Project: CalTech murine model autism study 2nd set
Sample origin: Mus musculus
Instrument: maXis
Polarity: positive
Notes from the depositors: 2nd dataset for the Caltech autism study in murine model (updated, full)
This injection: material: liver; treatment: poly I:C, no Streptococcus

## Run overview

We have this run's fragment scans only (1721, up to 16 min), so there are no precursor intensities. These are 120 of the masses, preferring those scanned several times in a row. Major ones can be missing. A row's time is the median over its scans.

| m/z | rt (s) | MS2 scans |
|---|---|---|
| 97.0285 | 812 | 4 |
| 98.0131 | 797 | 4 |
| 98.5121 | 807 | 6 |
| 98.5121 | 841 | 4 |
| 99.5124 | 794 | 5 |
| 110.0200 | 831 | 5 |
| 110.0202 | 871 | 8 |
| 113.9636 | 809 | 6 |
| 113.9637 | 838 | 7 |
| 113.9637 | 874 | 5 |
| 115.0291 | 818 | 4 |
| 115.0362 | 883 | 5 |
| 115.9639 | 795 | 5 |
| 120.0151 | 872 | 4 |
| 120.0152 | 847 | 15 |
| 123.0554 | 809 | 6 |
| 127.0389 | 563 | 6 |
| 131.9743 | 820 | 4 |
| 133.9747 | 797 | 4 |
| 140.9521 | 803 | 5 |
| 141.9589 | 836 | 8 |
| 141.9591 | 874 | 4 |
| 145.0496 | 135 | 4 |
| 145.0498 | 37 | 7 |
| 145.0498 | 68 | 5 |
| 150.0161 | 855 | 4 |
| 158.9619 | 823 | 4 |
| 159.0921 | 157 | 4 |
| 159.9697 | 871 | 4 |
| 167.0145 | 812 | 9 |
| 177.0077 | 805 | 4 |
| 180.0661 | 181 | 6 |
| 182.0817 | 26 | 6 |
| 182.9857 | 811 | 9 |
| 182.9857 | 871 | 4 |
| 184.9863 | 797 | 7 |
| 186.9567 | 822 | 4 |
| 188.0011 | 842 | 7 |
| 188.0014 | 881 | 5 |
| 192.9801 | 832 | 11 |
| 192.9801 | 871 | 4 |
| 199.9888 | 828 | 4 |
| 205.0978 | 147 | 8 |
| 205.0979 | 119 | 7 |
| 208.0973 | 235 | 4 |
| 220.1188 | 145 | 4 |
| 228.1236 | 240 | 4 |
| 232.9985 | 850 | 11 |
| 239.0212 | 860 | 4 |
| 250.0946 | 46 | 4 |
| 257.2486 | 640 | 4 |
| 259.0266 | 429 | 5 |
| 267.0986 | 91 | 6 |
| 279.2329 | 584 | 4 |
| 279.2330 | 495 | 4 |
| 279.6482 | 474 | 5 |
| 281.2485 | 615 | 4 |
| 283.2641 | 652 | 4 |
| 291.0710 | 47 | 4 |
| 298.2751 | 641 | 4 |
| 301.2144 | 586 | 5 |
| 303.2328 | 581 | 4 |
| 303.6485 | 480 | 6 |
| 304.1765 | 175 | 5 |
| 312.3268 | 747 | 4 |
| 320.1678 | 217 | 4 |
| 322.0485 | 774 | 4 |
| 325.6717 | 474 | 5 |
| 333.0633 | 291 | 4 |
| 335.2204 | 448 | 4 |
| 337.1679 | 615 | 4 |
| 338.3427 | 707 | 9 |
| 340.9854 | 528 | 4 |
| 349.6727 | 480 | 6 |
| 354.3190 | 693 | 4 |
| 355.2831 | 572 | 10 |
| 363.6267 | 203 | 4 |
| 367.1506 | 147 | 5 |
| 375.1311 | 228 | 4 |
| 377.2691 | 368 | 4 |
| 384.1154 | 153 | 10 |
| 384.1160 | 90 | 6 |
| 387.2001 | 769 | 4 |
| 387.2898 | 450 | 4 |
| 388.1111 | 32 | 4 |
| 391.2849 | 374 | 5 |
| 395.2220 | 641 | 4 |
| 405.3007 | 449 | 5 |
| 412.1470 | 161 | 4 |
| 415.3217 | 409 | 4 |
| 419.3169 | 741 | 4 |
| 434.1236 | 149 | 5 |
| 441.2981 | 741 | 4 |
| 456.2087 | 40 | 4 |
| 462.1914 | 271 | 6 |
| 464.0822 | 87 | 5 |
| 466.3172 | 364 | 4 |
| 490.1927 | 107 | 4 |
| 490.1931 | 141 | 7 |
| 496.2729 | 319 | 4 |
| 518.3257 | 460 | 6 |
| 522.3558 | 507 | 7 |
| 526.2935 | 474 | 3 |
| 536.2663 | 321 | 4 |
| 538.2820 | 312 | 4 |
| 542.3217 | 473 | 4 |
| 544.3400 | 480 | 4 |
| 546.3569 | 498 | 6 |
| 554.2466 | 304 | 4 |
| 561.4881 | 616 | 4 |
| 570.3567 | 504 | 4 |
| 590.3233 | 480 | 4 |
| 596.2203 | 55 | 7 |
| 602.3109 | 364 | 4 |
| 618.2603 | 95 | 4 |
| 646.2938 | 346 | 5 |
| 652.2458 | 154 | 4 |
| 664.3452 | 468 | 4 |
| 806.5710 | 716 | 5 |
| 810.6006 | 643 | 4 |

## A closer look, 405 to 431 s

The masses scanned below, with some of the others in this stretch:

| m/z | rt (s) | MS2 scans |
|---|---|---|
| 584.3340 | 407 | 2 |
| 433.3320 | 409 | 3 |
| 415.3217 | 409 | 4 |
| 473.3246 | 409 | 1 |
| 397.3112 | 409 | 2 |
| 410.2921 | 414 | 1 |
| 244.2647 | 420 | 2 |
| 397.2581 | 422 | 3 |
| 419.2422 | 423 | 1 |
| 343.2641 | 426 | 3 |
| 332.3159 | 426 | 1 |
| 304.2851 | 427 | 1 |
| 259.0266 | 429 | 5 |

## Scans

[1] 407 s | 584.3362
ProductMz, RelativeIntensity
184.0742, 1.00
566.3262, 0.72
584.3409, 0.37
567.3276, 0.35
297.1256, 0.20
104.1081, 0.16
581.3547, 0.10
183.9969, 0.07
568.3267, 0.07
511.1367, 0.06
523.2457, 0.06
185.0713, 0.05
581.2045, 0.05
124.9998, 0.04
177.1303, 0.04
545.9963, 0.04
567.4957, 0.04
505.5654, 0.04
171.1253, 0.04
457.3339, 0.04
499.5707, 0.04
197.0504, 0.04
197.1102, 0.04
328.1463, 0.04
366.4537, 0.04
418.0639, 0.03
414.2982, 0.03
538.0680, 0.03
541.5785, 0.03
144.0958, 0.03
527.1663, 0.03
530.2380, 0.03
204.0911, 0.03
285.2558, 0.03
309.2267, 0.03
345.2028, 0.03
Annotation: Ion C30H51NO8P+, likely [M+H]+ of C30H50NO8P; structure open. Likely class: Glycerophospholipids.
Fragment ions:
  104.1081 C5H14NO+
  124.9998 C2H6O4P+
  184.0742 C5H15NO4P+
  566.3262 C30H49NO7P+
  584.3409 C30H51NO8P+ (precursor)

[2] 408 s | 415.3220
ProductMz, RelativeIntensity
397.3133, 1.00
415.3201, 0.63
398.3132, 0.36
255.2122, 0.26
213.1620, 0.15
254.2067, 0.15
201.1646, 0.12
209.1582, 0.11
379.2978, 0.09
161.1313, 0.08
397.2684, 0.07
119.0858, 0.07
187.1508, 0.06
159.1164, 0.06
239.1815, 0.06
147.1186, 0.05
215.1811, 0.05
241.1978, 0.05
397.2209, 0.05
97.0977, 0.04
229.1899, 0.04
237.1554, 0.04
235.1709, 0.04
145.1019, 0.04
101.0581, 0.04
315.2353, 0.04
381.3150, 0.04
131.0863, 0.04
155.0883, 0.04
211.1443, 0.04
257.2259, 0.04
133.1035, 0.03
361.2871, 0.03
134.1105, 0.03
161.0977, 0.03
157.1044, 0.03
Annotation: Ion formula C27H43O3+; adduct and structure open. A better scan would help confirm this.
Fragment ions:
  119.0858 C9H11+
  159.1164 C12H15+
  201.1646 C15H21+
  215.1811 C16H23+
  235.1709 C15H23O2+
  239.1815 C18H23+
  255.2122 C19H27+
  379.2978 C27H39O+
  397.3133 C27H41O2+
  415.3201 C27H43O3+ (precursor)

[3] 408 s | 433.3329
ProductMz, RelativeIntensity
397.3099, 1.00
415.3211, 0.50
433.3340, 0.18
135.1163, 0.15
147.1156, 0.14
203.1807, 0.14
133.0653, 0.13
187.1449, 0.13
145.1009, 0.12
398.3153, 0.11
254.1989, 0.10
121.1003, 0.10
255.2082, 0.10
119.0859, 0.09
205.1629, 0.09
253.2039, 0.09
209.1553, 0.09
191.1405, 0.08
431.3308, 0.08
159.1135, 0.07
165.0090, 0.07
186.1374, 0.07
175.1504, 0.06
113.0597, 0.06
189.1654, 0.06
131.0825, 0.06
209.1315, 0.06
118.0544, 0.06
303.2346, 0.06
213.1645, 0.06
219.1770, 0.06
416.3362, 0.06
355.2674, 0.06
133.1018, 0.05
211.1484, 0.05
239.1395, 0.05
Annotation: Ion formula C27H45O4+; adduct and structure open. Likely class: Steroids and steroid derivatives.
Fragment ions:
  113.0597 C6H9O2+
  119.0859 C9H11+
  121.1003 C9H13+
  133.0653 C9H9O+
  133.1018 C10H13+
  135.1163 C10H15+
  145.1009 C11H13+
  189.1654 C14H21+
  203.1807 C15H23+
  209.1315 C16H17+
  209.1553 C13H21O2+
  211.1484 C16H19+
  213.1645 C16H21+
  303.2346 C20H31O2+
  397.3099 C27H41O2+
  415.3211 C27H43O3+

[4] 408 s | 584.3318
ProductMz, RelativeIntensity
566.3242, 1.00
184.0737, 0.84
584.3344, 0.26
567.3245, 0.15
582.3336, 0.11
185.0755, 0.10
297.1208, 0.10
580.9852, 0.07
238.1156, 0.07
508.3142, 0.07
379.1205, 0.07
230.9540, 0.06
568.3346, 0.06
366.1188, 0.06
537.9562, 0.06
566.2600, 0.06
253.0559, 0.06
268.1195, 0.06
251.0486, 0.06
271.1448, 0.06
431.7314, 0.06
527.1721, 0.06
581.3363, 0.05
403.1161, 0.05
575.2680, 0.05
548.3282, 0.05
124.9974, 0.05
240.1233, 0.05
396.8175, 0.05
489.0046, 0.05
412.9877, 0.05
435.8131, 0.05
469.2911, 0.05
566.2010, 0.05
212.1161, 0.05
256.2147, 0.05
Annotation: Ion C30H51NO8P+, likely [M+H]+ of C30H50NO8P; structure open. Likely class: Glycerophospholipids. A better scan would help confirm this.
Fragment ions:
  184.0737 C5H15NO4P+
  240.1233 C12H18NO4+
  268.1195 C13H18NO5+
  271.1448 C14H24O3P+
  566.3242 C30H49NO7P+
  584.3344 C30H51NO8P+ (precursor)

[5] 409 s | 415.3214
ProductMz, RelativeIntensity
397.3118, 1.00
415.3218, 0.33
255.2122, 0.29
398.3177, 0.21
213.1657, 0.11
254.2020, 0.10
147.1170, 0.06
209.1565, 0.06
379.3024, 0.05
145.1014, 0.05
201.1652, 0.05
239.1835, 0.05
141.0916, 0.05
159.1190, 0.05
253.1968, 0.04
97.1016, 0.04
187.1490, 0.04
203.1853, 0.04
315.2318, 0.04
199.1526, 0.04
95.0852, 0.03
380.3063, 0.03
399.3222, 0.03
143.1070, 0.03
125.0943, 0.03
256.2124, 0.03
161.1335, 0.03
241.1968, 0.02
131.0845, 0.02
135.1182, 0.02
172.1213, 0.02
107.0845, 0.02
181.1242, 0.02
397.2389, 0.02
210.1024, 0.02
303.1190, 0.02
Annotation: Ion formula C27H43O3+; adduct and structure open. Likely class: Steroids and steroid derivatives.
Fragment ions:
  97.1016 C7H13+
  141.0916 C8H13O2+
  145.1014 C11H13+
  147.1170 C11H15+
  187.1490 C14H19+
  201.1652 C15H21+
  213.1657 C16H21+
  253.1968 C19H25+
  254.2020 C19H26+•
  255.2122 C19H27+
  379.3024 C27H39O+
  397.3118 C27H41O2+
  415.3218 C27H43O3+ (precursor)

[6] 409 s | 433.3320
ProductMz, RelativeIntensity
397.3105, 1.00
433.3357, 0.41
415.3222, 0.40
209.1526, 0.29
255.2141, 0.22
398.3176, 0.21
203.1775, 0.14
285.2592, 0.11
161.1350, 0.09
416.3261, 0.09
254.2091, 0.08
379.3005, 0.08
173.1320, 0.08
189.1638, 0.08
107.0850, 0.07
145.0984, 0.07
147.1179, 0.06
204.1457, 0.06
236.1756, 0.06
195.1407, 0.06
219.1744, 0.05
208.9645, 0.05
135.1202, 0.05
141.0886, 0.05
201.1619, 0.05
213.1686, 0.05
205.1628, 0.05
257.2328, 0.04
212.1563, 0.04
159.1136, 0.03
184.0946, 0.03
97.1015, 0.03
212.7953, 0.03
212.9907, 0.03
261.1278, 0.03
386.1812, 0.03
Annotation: Ion formula C27H45O4+; adduct and structure open. Likely class: Steroids and steroid derivatives.
Fragment ions:
  107.0850 C8H11+
  147.1179 C11H15+
  173.1320 C13H17+
  189.1638 C14H21+
  209.1526 C13H21O2+
  219.1744 C15H23O+
  285.2592 C21H33+
  379.3005 C27H39O+
  397.3105 C27H41O2+
  398.3176 C27H42O2+•
  415.3222 C27H43O3+
  433.3357 C27H45O4+ (precursor)

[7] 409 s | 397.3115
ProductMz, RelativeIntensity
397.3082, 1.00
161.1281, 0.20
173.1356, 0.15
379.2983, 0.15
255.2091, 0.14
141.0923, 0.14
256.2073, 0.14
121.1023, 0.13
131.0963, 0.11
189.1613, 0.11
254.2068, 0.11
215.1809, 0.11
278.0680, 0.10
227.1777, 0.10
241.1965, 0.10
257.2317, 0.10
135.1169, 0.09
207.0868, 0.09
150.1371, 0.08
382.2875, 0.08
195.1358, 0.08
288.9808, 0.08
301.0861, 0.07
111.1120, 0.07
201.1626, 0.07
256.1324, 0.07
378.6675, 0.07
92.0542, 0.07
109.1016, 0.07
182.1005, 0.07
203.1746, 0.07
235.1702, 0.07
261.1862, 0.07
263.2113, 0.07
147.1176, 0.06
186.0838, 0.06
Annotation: Best ion formula, uncertain: C27H41O2+.

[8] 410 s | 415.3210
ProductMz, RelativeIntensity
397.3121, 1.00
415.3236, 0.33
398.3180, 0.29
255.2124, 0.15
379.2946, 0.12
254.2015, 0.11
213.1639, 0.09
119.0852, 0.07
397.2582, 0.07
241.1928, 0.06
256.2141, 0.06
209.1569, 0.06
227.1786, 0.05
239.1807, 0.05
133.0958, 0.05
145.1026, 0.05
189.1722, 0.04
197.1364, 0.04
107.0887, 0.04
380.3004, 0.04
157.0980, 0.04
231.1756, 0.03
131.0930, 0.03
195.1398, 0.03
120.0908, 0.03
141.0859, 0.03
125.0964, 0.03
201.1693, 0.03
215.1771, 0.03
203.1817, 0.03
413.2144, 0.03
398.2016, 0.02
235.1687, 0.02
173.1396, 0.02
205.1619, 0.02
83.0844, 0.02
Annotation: [M+H-2H2O]+ of C27H46O5; probably trihydroxycholestanoic acid, CC(CCCC(C)C1CCC2C3C(O)CC4CC(O)CCC4(C)C3CC(O)C12C)C(=O)O or a near isomer. Likely class: Steroids and steroid derivatives.
Fragment ions:
  119.0852 C9H11+
  145.1026 C11H13+
  213.1639 C16H21+
  227.1786 C17H23+
  239.1807 C18H23+
  254.2015 C19H26+•
  255.2124 C19H27+
  397.3121 C27H41O2+
  415.3236 C27H43O3+ (precursor)
Candidates for C27H46O5 [M+H-2H2O]+, with the chance of each:
  trihydroxycholestanoic acid, CC(CCCC(C)C1CCC2C3C(O)CC4CC(O)CCC4(C)C3CC(O)C12C)C(=O)O: 0.16
  CC(CCCC(C)C1CC(O)C2C3C(O)CC4CC(O)CCC4(C)C3CCC12C)C(=O)O: 0.04
  CCC1C(O)C2C(CC(O)C3(C)C(C(C)CC(C)C(=O)O)CCC23)C2(C)CCC(O)CC12: 0.03
  not listed: 0.77

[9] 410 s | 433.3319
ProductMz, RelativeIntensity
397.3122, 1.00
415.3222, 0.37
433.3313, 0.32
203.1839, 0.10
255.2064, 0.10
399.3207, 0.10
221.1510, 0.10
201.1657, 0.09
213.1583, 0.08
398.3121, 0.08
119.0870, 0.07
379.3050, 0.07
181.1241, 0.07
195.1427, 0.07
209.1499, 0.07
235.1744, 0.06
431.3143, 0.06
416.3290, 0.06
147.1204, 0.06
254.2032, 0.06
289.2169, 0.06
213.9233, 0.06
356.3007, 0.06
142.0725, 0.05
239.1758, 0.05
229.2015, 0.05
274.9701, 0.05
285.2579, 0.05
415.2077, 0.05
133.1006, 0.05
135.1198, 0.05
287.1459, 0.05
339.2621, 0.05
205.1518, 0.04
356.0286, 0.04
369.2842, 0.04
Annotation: Appears at about the same time as scan 8, and together they fit one molecule, C27H46O5, as [M+H-2H2O]+ there and [M+H-H2O]+ here. So this ion is probably C27H45O4+.
Fragment ions:
  119.0870 C9H11+
  133.1006 C10H13+
  181.1241 C11H17O2+
  201.1657 C15H21+
  285.2579 C21H33+
  289.2169 C19H29O2+
  397.3122 C27H41O2+
  415.3222 C27H43O3+
  433.3313 C27H45O4+ (precursor)

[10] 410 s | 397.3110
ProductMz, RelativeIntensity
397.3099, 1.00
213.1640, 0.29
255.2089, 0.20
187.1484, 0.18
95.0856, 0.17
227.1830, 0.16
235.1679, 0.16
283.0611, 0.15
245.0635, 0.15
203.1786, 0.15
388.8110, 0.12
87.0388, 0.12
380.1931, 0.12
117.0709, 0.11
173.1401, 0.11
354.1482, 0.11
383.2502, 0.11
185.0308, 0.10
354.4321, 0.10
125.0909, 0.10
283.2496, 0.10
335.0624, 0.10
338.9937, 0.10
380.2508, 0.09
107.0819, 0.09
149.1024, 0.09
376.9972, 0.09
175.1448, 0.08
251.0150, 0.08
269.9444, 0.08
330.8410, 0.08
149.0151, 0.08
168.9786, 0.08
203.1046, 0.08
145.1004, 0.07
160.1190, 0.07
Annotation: Best ion formula, uncertain: C27H41O2+.

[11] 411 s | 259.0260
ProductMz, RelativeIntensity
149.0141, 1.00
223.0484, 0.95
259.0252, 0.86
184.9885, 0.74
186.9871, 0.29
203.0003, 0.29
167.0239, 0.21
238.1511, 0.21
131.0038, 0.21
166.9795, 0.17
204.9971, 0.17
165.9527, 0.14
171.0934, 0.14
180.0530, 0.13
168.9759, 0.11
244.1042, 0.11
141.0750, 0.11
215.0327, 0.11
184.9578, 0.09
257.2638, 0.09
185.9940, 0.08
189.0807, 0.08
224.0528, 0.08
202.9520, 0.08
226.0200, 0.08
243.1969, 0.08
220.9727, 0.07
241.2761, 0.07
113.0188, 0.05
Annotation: Reads as metal adduct ion.

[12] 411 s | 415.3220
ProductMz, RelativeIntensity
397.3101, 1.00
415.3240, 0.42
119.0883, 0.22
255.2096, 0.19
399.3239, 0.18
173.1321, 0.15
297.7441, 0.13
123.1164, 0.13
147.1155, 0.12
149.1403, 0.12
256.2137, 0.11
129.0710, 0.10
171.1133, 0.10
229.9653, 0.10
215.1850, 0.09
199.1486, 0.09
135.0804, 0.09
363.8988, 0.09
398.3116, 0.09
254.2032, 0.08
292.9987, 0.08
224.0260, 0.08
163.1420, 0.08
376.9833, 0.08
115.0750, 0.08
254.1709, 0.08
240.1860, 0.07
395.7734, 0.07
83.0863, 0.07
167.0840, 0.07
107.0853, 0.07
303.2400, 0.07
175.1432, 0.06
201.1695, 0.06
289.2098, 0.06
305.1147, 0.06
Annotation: Ion formula C27H43O3+; adduct and structure open. Likely class: Steroids and steroid derivatives.
Fragment ions:
  83.0863 C6H11+
  107.0853 C8H11+
  115.0750 C6H11O2+
  123.1164 C9H15+
  129.0710 C10H9+
  135.0804 C9H11O+
  173.1321 C13H17+
  199.1486 C15H19+
  255.2096 C19H27+
  397.3101 C27H41O2+
  415.3240 C27H43O3+ (precursor)

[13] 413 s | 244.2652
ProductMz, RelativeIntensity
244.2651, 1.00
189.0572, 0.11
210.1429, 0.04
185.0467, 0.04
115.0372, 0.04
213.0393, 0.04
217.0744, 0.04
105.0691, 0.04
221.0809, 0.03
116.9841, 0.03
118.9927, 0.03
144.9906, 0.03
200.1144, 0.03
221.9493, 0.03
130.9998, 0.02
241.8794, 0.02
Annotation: Best ion formula, uncertain: C15H34NO+. A better scan would help confirm this.

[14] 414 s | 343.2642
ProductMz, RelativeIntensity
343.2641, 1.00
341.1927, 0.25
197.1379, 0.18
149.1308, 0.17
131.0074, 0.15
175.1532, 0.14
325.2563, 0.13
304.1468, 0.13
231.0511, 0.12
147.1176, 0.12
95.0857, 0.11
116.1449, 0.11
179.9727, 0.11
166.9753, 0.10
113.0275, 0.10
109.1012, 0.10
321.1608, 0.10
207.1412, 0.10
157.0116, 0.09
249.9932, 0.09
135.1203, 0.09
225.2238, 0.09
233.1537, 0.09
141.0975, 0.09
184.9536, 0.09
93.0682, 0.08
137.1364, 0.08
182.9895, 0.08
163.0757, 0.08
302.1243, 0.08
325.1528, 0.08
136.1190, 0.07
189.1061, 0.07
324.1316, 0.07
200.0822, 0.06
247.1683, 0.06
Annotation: Best ion formula, uncertain: C23H35O2+. Some main peaks are unassigned, so the spectrum may be mixed.

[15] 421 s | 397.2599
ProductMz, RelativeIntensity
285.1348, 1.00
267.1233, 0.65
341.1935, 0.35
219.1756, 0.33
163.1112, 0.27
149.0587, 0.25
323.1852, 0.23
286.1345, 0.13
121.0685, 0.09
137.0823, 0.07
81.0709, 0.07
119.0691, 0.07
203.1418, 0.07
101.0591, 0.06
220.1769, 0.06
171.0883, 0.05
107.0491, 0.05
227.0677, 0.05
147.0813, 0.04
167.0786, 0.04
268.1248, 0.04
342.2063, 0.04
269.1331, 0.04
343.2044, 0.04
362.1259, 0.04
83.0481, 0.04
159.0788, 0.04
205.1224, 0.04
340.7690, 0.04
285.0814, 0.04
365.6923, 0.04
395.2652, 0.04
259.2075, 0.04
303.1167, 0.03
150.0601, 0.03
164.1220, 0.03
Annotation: [M+H]+ of C22H36O6; a weak lead is CC(C)(C)c1cc(CCC(=O)OCC(CO)(CO)CO)cc(C(C)(C)C)c1O or something close to it. Likely class: Fatty Acyls.
Fragment ions:
  81.0709 C6H9+
  101.0591 C5H9O2+
  107.0491 C7H7O+
  137.0823 C5H13O4+
  147.0813 C10H11O+
  149.0587 C9H9O2+
  163.1112 C11H15O+
  203.1418 C14H19O+
  219.1756 C15H23O+
  267.1233 C14H19O5+
  285.1348 C14H21O6+
  323.1852 C18H27O5+
Candidates for C22H36O6 [M+H]+, with the chance of each:
  CC(C)(C)c1cc(CCC(=O)OCC(CO)(CO)CO)cc(C(C)(C)C)c1O: 0.44
  not listed: 0.56

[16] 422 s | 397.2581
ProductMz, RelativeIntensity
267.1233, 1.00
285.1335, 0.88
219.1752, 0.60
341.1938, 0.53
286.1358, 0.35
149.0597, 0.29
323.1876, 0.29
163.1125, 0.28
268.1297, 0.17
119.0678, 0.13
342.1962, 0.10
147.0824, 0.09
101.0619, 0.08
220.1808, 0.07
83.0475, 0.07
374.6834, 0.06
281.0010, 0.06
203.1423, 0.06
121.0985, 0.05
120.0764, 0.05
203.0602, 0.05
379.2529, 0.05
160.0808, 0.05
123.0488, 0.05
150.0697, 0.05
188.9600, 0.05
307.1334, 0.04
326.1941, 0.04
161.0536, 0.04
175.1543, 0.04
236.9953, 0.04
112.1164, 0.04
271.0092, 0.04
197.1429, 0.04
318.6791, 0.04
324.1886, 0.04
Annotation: [M+H]+ of C22H36O6; a weak lead is CC(C)(C)c1cc(CCC(=O)OCC(CO)(CO)CO)cc(C(C)(C)C)c1O or something close to it. Likely class: Fatty Acyls.
Fragment ions:
  149.0597 C9H9O2+
  163.1125 C11H15O+
  203.1423 C14H19O+
  219.1752 C15H23O+
  267.1233 C14H19O5+
  285.1335 C14H21O6+
  323.1876 C18H27O5+
  341.1938 C18H29O6+
Candidates for C22H36O6 [M+H]+, with the chance of each:
  CC(C)(C)c1cc(CCC(=O)OCC(CO)(CO)CO)cc(C(C)(C)C)c1O: 0.44
  not listed: 0.56

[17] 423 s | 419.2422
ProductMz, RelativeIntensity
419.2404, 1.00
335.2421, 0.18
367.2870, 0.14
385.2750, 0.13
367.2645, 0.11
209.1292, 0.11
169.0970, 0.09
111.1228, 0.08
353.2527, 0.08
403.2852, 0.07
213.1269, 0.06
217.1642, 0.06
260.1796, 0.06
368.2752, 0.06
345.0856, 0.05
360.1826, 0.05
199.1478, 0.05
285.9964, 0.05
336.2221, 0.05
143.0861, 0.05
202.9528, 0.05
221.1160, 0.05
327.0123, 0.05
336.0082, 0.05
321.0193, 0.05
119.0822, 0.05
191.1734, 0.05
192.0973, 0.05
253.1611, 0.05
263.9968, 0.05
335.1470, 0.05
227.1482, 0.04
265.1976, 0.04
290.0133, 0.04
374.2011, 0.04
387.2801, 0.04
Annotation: Appears at about the same time as scan 15, and the two masses fit one molecule, C22H36O6, as [M+H]+ there and [M+Na]+ here. So this ion is probably C22H36NaO6+.

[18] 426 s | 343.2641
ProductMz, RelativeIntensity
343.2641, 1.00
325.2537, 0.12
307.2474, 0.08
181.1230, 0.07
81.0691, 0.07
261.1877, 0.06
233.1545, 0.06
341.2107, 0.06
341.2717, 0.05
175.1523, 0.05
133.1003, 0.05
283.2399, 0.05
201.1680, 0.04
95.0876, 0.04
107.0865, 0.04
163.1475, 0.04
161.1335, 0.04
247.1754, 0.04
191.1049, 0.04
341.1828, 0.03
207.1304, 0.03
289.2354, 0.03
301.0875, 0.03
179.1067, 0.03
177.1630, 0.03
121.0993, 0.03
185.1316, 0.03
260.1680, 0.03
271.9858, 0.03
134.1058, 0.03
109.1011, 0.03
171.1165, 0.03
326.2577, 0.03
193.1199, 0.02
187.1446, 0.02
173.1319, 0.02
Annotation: Ion formula C23H35O2+; adduct and structure open.

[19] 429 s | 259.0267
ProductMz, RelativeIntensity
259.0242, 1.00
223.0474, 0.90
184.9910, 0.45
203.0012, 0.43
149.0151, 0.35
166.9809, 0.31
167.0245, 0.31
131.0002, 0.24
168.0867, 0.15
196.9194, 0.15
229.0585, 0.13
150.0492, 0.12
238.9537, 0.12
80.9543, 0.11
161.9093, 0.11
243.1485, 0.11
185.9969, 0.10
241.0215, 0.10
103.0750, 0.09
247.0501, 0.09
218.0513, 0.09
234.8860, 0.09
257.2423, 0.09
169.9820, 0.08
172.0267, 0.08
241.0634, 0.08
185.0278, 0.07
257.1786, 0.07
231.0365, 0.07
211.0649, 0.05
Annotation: Likely iron adduct ion: FeC9H15O5+. A better scan would help confirm this.

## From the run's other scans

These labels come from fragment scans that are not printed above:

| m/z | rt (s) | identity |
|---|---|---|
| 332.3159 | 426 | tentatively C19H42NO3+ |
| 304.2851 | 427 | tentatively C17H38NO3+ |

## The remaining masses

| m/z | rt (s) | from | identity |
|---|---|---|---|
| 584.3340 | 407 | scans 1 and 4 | probably C30H50NO8P [M+H]+ |
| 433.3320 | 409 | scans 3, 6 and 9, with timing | probably [M+H-H2O]+ of the molecule that gives 415.3217 (likely trihydroxycholestanoic acid or an isomer) |
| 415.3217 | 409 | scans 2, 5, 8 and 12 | likely trihydroxycholestanoic acid or an isomer, C27H46O5 [M+H-2H2O]+ |
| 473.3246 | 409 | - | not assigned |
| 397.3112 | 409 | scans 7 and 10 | tentatively C27H41O2+ |
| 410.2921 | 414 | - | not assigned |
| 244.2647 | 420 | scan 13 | tentatively C15H34NO+ |
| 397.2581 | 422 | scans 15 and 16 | tentatively CC(C)(C)c1cc(CCC(=O)OCC(CO)(CO)CO)cc(C(C)(C)C)c1O or an isomer, C22H36O6 [M+H]+, usually a lab contaminant |
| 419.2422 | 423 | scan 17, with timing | probably [M+Na]+ of the molecule that gives 397.2581 (C22H36O6), usually a lab contaminant |
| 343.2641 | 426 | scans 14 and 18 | tentatively C23H35O2+ (the spectrum may be mixed) |
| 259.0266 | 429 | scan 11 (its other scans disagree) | probably a metal adduct ion |

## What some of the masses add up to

- At 409 s, 2 masses probably come from one molecule, likely trihydroxycholestanoic acid or an isomer (C27H46O5): 415.3217 [M+H-2H2O]+ and 433.3320 [M+H-H2O]+.
- At 422 s, 2 masses probably come from one molecule, tentatively CC(C)(C)c1cc(CCC(=O)OCC(CO)(CO)CO)cc(C(C)(C)C)c1O or an isomer (C22H36O6), usually a lab contaminant: 397.2581 [M+H]+ and 419.2422 [M+Na]+.